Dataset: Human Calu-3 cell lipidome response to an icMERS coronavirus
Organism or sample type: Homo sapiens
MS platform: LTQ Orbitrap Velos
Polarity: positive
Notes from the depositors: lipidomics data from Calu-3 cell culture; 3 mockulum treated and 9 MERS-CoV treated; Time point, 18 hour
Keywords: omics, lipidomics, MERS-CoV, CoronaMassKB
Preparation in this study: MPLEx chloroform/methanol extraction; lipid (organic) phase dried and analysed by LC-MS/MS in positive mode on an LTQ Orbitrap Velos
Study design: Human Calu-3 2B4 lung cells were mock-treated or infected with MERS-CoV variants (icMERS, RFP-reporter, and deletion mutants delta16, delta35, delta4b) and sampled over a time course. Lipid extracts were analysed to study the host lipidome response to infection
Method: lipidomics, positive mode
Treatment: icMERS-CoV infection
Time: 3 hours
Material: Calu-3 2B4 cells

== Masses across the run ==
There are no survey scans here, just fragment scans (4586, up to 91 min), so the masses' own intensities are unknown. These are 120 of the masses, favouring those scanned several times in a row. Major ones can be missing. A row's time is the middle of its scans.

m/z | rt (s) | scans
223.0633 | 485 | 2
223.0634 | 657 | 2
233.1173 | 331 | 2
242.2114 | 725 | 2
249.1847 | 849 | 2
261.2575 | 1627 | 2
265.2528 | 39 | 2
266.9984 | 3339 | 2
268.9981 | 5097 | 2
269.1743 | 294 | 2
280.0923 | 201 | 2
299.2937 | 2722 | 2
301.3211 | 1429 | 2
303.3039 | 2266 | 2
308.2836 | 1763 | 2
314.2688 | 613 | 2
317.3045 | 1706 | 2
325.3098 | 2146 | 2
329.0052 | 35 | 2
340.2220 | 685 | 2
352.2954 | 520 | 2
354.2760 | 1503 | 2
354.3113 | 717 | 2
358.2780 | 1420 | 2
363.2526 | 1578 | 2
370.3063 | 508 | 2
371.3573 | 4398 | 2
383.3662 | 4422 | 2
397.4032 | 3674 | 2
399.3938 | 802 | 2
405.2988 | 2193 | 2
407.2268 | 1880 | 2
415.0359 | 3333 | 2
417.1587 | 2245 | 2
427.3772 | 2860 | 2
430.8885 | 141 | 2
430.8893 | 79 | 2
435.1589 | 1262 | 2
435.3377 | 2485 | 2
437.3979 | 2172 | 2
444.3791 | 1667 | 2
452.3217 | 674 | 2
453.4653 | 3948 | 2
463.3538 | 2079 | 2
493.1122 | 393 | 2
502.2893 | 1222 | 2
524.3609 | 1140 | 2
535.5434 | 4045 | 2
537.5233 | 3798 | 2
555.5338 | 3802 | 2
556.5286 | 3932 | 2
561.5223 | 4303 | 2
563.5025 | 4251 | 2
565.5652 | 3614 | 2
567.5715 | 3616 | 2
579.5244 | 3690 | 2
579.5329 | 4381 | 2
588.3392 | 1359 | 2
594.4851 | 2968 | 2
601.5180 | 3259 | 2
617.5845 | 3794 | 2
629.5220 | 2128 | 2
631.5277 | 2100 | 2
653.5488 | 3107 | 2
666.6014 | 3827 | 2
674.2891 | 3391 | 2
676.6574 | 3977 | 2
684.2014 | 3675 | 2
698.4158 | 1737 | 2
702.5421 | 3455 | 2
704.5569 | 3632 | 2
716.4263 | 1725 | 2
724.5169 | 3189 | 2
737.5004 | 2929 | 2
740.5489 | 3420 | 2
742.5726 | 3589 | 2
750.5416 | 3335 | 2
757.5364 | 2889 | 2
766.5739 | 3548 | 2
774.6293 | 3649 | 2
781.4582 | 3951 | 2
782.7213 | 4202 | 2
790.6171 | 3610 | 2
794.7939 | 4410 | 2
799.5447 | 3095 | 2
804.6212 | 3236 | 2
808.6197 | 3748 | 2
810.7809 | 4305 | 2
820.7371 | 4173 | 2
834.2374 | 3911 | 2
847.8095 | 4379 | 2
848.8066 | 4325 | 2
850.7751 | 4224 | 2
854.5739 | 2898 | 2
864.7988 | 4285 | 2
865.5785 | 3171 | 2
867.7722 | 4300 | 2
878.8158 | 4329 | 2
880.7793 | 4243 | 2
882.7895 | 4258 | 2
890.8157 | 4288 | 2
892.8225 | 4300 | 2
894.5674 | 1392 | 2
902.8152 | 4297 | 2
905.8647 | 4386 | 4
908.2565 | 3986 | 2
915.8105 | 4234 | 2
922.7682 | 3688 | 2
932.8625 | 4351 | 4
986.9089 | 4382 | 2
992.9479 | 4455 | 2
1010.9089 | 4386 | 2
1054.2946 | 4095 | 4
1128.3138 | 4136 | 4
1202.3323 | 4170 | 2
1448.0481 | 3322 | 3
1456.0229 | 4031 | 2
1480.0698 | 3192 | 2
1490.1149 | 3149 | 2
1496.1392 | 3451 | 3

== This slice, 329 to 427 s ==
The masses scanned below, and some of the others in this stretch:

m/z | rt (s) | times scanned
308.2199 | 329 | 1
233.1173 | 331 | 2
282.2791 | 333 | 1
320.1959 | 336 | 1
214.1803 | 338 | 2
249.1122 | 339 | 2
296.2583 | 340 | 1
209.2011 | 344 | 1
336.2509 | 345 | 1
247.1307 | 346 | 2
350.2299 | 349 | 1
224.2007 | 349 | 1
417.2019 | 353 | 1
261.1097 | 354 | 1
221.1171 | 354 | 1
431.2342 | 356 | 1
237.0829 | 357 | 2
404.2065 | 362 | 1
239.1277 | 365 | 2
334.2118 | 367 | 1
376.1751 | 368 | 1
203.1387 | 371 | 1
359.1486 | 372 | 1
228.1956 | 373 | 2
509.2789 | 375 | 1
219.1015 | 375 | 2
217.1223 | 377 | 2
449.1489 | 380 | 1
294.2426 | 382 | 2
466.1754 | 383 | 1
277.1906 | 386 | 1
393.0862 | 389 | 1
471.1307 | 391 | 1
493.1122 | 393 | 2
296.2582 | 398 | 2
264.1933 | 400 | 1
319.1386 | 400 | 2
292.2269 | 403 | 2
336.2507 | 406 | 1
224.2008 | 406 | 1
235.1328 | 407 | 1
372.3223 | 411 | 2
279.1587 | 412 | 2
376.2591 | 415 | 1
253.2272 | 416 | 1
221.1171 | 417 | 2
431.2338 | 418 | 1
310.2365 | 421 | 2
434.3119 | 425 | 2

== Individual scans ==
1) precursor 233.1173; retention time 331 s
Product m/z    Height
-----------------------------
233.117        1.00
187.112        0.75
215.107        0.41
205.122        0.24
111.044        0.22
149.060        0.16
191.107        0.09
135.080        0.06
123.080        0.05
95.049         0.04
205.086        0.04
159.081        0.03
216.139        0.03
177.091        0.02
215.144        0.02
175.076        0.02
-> Likely formula C14H16O3 ([M+H]+, ion C14H17O3+).
Fragment ions:
- 233.117: precursor
- 215.107: C14H15O2+ loss of H2O
- 205.122: C13H17O2+ loss of CO
- 205.086: C12H13O3+ loss of C2H4
- 191.107: C12H15O2+ loss of C2H2O
- 187.112: C13H15O+ loss of CH2O2
- 159.081: C11H11O+ loss of C3H6O2
- 149.060: C9H9O2+ loss of C5H8O
- 135.080: C9H11O+ loss of C5H6O2
- 123.080: C8H11O+
- 111.044: C6H7O2+
- 95.049: C6H7O+

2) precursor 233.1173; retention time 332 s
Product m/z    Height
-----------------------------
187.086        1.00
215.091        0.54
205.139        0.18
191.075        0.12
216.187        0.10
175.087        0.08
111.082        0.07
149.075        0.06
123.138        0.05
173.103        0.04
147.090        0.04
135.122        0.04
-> Composition C14H17O3+; not identified further. This scan alone may not settle the call. Some main peaks are unassigned, so the spectrum may be mixed.

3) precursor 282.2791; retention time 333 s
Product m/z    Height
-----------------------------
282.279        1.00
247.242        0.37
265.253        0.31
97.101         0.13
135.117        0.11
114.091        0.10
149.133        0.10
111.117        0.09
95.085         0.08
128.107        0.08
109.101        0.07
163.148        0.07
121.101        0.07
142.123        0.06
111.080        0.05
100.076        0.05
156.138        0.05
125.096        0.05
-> C18H35NO, seen as [M+H]+: FA 18:1 amide.
Fragment ions:
- 282.279: precursor
- 265.253: C18H33O+ loss of NH3
- 247.242: C18H31+ loss of H2O + NH3
- 156.138: C9H18NO+
- 149.133: C11H17+
- 142.123: C8H16NO+
- 135.117: C10H15+
- 128.107: C7H14NO+
- 125.096: C8H13O+
- 121.101: C9H13+
- 114.091: C6H12NO+
- 111.117: C8H15+
- 111.080: C7H11O+
- 109.101: C8H13+
- 100.076: C5H10NO+
- 97.101: C7H13+
- 95.085: C7H11+

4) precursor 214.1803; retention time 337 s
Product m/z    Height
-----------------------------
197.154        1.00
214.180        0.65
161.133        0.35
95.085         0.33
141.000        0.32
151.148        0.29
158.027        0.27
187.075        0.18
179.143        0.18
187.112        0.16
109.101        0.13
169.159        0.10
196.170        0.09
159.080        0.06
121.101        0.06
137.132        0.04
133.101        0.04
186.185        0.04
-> Composition C12H24NO2+; not identified further.
Fragment ions:
- 214.180: precursor
- 197.154: C12H21O2+ loss of NH3
- 196.170: C12H22NO+ loss of H2O
- 179.143: C12H19O+ loss of H2O + NH3
- 169.159: C11H21O+ loss of CH3NO
- 161.133: C12H17+ loss of 2 H2O + NH3
- 151.148: C11H19+ loss of CH5NO2
- 137.132: C10H17+ loss of C2H7NO2
- 121.101: C9H13+
- 109.101: C8H13+
- 95.085: C7H11+

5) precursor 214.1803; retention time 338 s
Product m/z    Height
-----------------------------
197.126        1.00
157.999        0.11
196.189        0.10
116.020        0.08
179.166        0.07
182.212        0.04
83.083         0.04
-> Tentative composition C12H24NO2+. This scan alone may not settle the call. Some main peaks are unassigned, so the spectrum may be mixed.

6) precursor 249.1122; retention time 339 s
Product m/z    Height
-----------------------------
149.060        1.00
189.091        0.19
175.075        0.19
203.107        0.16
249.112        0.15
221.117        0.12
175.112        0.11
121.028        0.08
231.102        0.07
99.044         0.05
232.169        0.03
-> Composition C14H17O4+; not identified further.
Fragment ions:
- 249.112: precursor
- 231.102: C14H15O3+ loss of H2O
- 221.117: C13H17O3+ loss of CO
- 203.107: C13H15O2+ loss of CH2O2
- 189.091: C12H13O2+ loss of C2H4O2
- 175.112: C12H15O+ loss of C2H2O3
- 175.075: C11H11O2+ loss of C3H6O2
- 149.060: C9H9O2+
- 121.028: C7H5O2+
- 99.044: C5H7O2+

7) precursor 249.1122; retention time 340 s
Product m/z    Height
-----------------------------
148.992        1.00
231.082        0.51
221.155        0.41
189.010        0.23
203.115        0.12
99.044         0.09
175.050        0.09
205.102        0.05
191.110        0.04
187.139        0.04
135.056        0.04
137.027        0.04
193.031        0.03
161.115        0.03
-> Composition C14H17O4+; not identified further. This scan alone may not settle the call. Some main peaks are unassigned, so the spectrum may be mixed.

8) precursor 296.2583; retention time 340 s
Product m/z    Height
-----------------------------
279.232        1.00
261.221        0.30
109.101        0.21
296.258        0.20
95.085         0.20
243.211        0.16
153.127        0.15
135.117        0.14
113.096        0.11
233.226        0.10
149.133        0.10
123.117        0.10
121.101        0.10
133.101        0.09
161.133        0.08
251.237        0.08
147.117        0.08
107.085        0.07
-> Composition C18H34NO2+; not identified further.
Fragment ions:
- 296.258: precursor
- 279.232: C18H31O2+ loss of NH3
- 261.221: C18H29O+ loss of H2O + NH3
- 251.237: C17H31O+ loss of CH3NO
- 243.211: C18H27+ loss of 2 H2O + NH3
- 233.226: C17H29+ loss of CH5NO2
- 161.133: C12H17+
- 153.127: C10H17O+
- 149.133: C11H17+
- 147.117: C11H15+
- 135.117: C10H15+
- 133.101: C10H13+
- 123.117: C9H15+
- 121.101: C9H13+
- 113.096: C7H13O+
- 109.101: C8H13+
- 107.085: C8H11+
- 95.085: C7H11+

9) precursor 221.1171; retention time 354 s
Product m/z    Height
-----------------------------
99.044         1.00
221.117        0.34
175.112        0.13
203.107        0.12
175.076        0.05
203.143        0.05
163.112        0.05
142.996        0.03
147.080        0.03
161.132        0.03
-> Composition C13H17O3+; not identified further.
Fragment ions:
- 221.117: precursor
- 203.107: C13H15O2+ loss of H2O
- 175.112: C12H15O+ loss of CH2O2
- 175.076: C11H11O2+ loss of C2H6O
- 163.112: C11H15O+ loss of C2H2O2
- 99.044: C5H7O2+

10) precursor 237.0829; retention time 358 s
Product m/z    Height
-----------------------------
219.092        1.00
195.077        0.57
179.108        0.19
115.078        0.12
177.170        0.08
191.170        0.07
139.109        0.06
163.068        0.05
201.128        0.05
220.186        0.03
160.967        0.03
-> Likely inorganic or metal-containing ion. This scan alone may not settle the call.

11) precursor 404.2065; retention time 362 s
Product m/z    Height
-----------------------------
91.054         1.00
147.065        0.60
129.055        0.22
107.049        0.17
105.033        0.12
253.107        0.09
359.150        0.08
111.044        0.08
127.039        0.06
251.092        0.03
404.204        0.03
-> Composition C22H30NO6+; not identified further.
Fragment ions:
- 404.204: precursor
- 359.150: C20H23O6+ loss of C2H7N
- 253.107: C13H17O5+
- 147.065: C6H11O4+
- 129.055: C6H9O3+
- 127.039: C6H7O3+
- 111.044: C6H7O2+
- 107.049: C7H7O+
- 105.033: C7H5O+
- 91.054: C7H7+

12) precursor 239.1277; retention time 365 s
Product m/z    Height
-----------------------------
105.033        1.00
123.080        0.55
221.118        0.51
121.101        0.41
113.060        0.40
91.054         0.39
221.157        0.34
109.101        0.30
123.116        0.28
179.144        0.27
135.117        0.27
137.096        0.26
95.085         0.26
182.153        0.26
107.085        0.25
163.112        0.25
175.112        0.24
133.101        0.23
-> Likely formula C13H18O4 ([M+H]+, ion C13H19O4+).
Fragment ions:
- 221.118: C13H17O3+ loss of H2O
- 175.112: C12H15O+ loss of CH2O2 + H2O
- 163.112: C11H15O+ loss of C2H4O3
- 137.096: C9H13O+
- 135.117: C10H15+
- 133.101: C10H13+
- 123.116: C9H15+
- 123.080: C8H11O+
- 121.101: C9H13+
- 113.060: C6H9O2+
- 109.101: C8H13+
- 107.085: C8H11+
- 105.033: C7H5O+
- 95.085: C7H11+
- 91.054: C7H7+

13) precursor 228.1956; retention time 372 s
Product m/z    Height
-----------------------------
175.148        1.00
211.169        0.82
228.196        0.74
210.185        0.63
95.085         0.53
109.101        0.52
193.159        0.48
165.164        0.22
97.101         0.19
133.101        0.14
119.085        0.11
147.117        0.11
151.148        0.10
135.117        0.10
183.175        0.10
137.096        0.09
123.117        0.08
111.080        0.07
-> Composition C13H26NO2+; not identified further.
Fragment ions:
- 228.196: precursor
- 211.169: C13H23O2+ loss of NH3
- 210.185: C13H24NO+ loss of H2O
- 193.159: C13H21O+ loss of H2O + NH3
- 183.175: C12H23O+ loss of CH3NO
- 175.148: C13H19+ loss of 2 H2O + NH3
- 165.164: C12H21+ loss of CH5NO2
- 151.148: C11H19+ loss of C2H7NO2
- 147.117: C11H15+
- 135.117: C10H15+
- 133.101: C10H13+
- 123.117: C9H15+
- 119.085: C9H11+
- 111.080: C7H11O+
- 109.101: C8H13+
- 97.101: C7H13+
- 95.085: C7H11+

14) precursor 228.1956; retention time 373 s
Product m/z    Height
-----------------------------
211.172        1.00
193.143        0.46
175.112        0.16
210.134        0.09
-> Composition C13H26NO2+; not identified further. This scan alone may not settle the call.

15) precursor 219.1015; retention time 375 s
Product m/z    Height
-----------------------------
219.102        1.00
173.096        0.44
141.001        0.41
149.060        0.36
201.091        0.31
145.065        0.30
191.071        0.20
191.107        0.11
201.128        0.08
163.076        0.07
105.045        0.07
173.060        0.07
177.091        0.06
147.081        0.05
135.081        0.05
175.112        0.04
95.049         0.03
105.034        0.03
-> Composition C13H15O3+; not identified further.
Fragment ions:
- 219.102: precursor
- 201.091: C13H13O2+ loss of H2O
- 191.107: C12H15O2+ loss of CO
- 191.071: C11H11O3+ loss of C2H4
- 177.091: C11H13O2+ loss of C2H2O
- 175.112: C12H15O+ loss of CO2
- 173.096: C12H13O+ loss of CH2O2
- 173.060: C11H9O2+ loss of C2H6O
- 163.076: C10H11O2+ loss of C3H4O
- 149.060: C9H9O2+ loss of C4H6O
- 147.081: C10H11O+ loss of C3H4O2
- 145.065: C10H9O+ loss of C3H6O2
- 135.081: C9H11O+ loss of C4H4O2
- 105.034: C7H5O+
- 95.049: C6H7O+

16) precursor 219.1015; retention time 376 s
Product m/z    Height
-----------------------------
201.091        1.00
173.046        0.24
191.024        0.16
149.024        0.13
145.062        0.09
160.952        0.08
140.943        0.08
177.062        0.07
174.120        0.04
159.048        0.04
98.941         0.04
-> Tentative composition C13H15O3+.
Fragment ions:
- 201.091: C13H13O2+ loss of H2O
- 149.024: C8H5O3+ loss of C5H10

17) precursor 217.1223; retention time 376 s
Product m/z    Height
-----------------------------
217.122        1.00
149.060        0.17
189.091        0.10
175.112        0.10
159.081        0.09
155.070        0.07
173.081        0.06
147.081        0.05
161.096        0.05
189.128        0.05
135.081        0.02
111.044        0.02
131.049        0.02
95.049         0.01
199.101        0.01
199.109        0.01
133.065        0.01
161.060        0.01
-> Composition C14H17O2+; not identified further.
Fragment ions:
- 217.122: precursor
- 189.128: C13H17O+ loss of CO
- 189.091: C12H13O2+ loss of C2H4
- 175.112: C12H15O+ loss of C2H2O
- 161.096: C11H13O+ loss of C3H4O
- 161.060: C10H9O2+ loss of C4H8
- 159.081: C11H11O+ loss of C3H6O
- 149.060: C9H9O2+ loss of C5H8
- 147.081: C10H11O+ loss of C4H6O
- 135.081: C9H11O+ loss of C5H6O
- 133.065: C9H9O+ loss of C5H8O
- 131.049: C9H7O+ loss of C5H10O
- 111.044: C6H7O2+
- 95.049: C6H7O+

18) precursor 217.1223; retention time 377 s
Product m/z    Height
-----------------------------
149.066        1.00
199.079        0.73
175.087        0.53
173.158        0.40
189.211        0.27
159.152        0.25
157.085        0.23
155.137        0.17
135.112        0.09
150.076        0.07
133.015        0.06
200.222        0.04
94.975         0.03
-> Composition C14H17O2+; not identified further. This scan alone may not settle the call. Some main peaks are unassigned, so the spectrum may be mixed.

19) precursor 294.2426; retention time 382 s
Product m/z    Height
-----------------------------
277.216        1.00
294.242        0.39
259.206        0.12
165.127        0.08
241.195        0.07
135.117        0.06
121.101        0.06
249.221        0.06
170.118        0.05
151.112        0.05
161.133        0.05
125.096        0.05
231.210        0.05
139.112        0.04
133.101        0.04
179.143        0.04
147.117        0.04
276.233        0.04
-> Composition C18H32NO2+; not identified further.
Fragment ions:
- 294.242: precursor
- 277.216: C18H29O2+ loss of NH3
- 259.206: C18H27O+ loss of H2O + NH3
- 249.221: C17H29O+ loss of CH3NO
- 241.195: C18H25+ loss of 2 H2O + NH3
- 231.210: C17H27+ loss of CH5NO2
- 179.143: C12H19O+
- 170.118: C9H16NO2+
- 165.127: C11H17O+
- 161.133: C12H17+
- 151.112: C10H15O+
- 147.117: C11H15+
- 139.112: C9H15O+
- 135.117: C10H15+
- 133.101: C10H13+
- 125.096: C8H13O+
- 121.101: C9H13+

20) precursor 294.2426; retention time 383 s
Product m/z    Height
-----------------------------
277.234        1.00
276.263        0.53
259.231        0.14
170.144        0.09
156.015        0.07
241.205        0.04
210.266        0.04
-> Composition C18H32NO2+; not identified further. This scan alone may not settle the call. Some main peaks are unassigned, so the spectrum may be mixed.

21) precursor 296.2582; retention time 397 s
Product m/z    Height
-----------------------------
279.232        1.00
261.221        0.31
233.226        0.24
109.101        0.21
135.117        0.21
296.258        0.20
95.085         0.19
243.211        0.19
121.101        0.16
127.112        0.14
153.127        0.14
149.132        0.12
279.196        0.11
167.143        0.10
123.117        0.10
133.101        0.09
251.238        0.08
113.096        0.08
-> Composition C18H34NO2+; not identified further.
Fragment ions:
- 296.258: precursor
- 279.232: C18H31O2+ loss of NH3
- 261.221: C18H29O+ loss of H2O + NH3
- 251.238: C17H31O+ loss of CH3NO
- 243.211: C18H27+ loss of 2 H2O + NH3
- 233.226: C17H29+ loss of CH5NO2
- 167.143: C11H19O+
- 153.127: C10H17O+
- 149.132: C11H17+
- 135.117: C10H15+
- 133.101: C10H13+
- 127.112: C8H15O+
- 123.117: C9H15+
- 121.101: C9H13+
- 113.096: C7H13O+
- 109.101: C8H13+
- 95.085: C7H11+

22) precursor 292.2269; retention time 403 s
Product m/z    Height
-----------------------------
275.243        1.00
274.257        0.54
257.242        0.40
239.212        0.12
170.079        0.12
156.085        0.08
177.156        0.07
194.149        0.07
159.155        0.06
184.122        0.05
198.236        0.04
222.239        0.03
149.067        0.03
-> Tentative composition C18H30NO2+. Some main peaks are unassigned, so the spectrum may be mixed.

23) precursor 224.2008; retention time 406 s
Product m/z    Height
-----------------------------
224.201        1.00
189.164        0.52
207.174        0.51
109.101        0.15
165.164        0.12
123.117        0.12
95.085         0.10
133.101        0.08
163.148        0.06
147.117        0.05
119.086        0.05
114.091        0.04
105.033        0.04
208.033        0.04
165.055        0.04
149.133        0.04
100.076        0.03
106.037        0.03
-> Composition C14H26NO+; not identified further.
Fragment ions:
- 224.201: precursor
- 207.174: C14H23O+ loss of NH3
- 189.164: C14H21+ loss of H2O + NH3
- 165.164: C12H21+ loss of C2H5NO
- 163.148: C12H19+ loss of C2H7NO
- 149.133: C11H17+ loss of C3H9NO
- 147.117: C11H15+
- 123.117: C9H15+
- 119.086: C9H11+
- 114.091: C6H12NO+
- 109.101: C8H13+
- 100.076: C5H10NO+
- 95.085: C7H11+

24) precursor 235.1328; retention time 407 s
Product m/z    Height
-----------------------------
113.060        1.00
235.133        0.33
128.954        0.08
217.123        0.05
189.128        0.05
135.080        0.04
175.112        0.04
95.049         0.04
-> Composition C14H19O3+; not identified further.
Fragment ions:
- 235.133: precursor
- 217.123: C14H17O2+ loss of H2O
- 189.128: C13H17O+ loss of CH2O2
- 135.080: C9H11O+
- 113.060: C6H9O2+

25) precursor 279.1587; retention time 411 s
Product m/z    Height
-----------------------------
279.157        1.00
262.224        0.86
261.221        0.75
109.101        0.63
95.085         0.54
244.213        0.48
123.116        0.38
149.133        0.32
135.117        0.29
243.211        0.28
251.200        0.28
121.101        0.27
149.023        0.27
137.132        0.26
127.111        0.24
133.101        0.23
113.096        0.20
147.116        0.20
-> Composition C16H23O4+; not identified further.
Fragment ions:
- 279.157: precursor
- 149.133: C11H17+
- 149.023: C8H5O3+
- 147.116: C11H15+
- 137.132: C10H17+
- 135.117: C10H15+
- 133.101: C10H13+
- 127.111: C8H15O+
- 123.116: C9H15+
- 121.101: C9H13+
- 113.096: C7H13O+
- 109.101: C8H13+
- 95.085: C7H11+

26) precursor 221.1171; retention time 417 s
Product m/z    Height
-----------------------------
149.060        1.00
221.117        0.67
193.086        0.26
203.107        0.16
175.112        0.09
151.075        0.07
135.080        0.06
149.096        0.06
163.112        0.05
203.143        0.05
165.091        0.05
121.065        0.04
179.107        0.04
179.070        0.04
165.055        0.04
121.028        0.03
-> Composition C13H17O3+; not identified further.
Fragment ions:
- 221.117: precursor
- 203.107: C13H15O2+ loss of H2O
- 193.086: C11H13O3+ loss of C2H4
- 179.107: C11H15O2+ loss of C2H2O
- 175.112: C12H15O+ loss of CH2O2
- 165.091: C10H13O2+ loss of C3H4O
- 163.112: C11H15O+ loss of C2H2O2
- 151.075: C9H11O2+ loss of C4H6O
- 149.096: C10H13O+ loss of C3H4O2
- 149.060: C9H9O2+ loss of C4H8O
- 135.080: C9H11O+ loss of C4H6O2
- 121.065: C8H9O+

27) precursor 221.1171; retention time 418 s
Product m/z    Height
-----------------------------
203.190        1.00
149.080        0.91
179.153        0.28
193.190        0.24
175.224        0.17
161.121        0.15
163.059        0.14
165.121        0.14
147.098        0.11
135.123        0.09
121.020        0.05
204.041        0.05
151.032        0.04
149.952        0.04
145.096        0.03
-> Composition C13H17O3+; not identified further. This scan alone may not settle the call. Some main peaks are unassigned, so the spectrum may be mixed.

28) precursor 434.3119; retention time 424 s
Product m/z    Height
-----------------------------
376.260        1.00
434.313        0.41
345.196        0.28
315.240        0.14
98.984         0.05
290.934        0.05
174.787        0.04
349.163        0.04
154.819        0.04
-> Likely formula C23H39N5O3 ([M+H]+, ion C23H40N5O3+). This scan alone may not settle the call.
Fragment ions:
- 434.313: precursor
- 376.260: C21H34N3O3+ loss of C2H6N2
- 315.240: C15H31N4O3+

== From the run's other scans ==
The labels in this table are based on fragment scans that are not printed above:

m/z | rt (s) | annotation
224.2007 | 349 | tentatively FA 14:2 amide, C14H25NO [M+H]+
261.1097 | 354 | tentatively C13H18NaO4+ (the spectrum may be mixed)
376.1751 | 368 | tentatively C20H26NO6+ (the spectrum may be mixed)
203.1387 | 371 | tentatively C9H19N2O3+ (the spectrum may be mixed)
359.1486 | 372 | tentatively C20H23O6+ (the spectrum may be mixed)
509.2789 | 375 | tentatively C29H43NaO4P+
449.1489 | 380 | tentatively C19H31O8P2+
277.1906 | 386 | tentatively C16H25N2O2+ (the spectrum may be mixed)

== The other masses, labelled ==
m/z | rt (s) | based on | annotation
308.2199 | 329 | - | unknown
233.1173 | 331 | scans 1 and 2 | probably C14H16O3 [M+H]+
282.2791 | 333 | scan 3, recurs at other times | putatively FA 18:1 amide, C18H35NO [M+H]+, usually a lab contaminant (perhaps background, or a peak's tail)
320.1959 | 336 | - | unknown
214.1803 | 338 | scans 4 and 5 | C12H24NO2+
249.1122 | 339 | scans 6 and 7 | C14H17O4+
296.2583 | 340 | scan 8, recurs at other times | C18H34NO2+ (perhaps background, or a peak's tail)
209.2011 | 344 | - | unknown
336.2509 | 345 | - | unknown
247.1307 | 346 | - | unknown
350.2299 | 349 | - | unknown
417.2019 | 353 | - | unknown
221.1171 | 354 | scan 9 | C13H17O3+
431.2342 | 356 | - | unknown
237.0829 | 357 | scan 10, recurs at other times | probably an inorganic or metal-containing ion (perhaps background, or a peak's tail)
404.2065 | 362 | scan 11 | C22H30NO6+
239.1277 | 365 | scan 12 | probably C13H18O4 [M+H]+
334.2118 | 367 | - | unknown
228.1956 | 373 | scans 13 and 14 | C13H26NO2+
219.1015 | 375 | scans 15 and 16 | C13H15O3+
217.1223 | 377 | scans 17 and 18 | C14H17O2+
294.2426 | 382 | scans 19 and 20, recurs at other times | C18H32NO2+ (perhaps background, or a peak's tail)
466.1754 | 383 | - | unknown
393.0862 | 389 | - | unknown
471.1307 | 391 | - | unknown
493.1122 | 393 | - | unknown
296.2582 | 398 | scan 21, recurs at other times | C18H34NO2+ (perhaps background, or a peak's tail)
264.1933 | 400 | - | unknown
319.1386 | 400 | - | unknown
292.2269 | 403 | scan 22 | tentatively C18H30NO2+ (the spectrum may be mixed)
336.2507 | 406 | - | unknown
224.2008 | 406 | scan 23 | C14H26NO+
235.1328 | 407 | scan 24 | C14H19O3+
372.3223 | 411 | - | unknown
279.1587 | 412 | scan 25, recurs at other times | C16H23O4+ (perhaps background, or a peak's tail)
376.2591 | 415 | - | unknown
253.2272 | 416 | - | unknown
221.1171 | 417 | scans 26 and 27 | C13H17O3+
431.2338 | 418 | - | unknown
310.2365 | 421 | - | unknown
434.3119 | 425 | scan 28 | probably C23H39N5O3 [M+H]+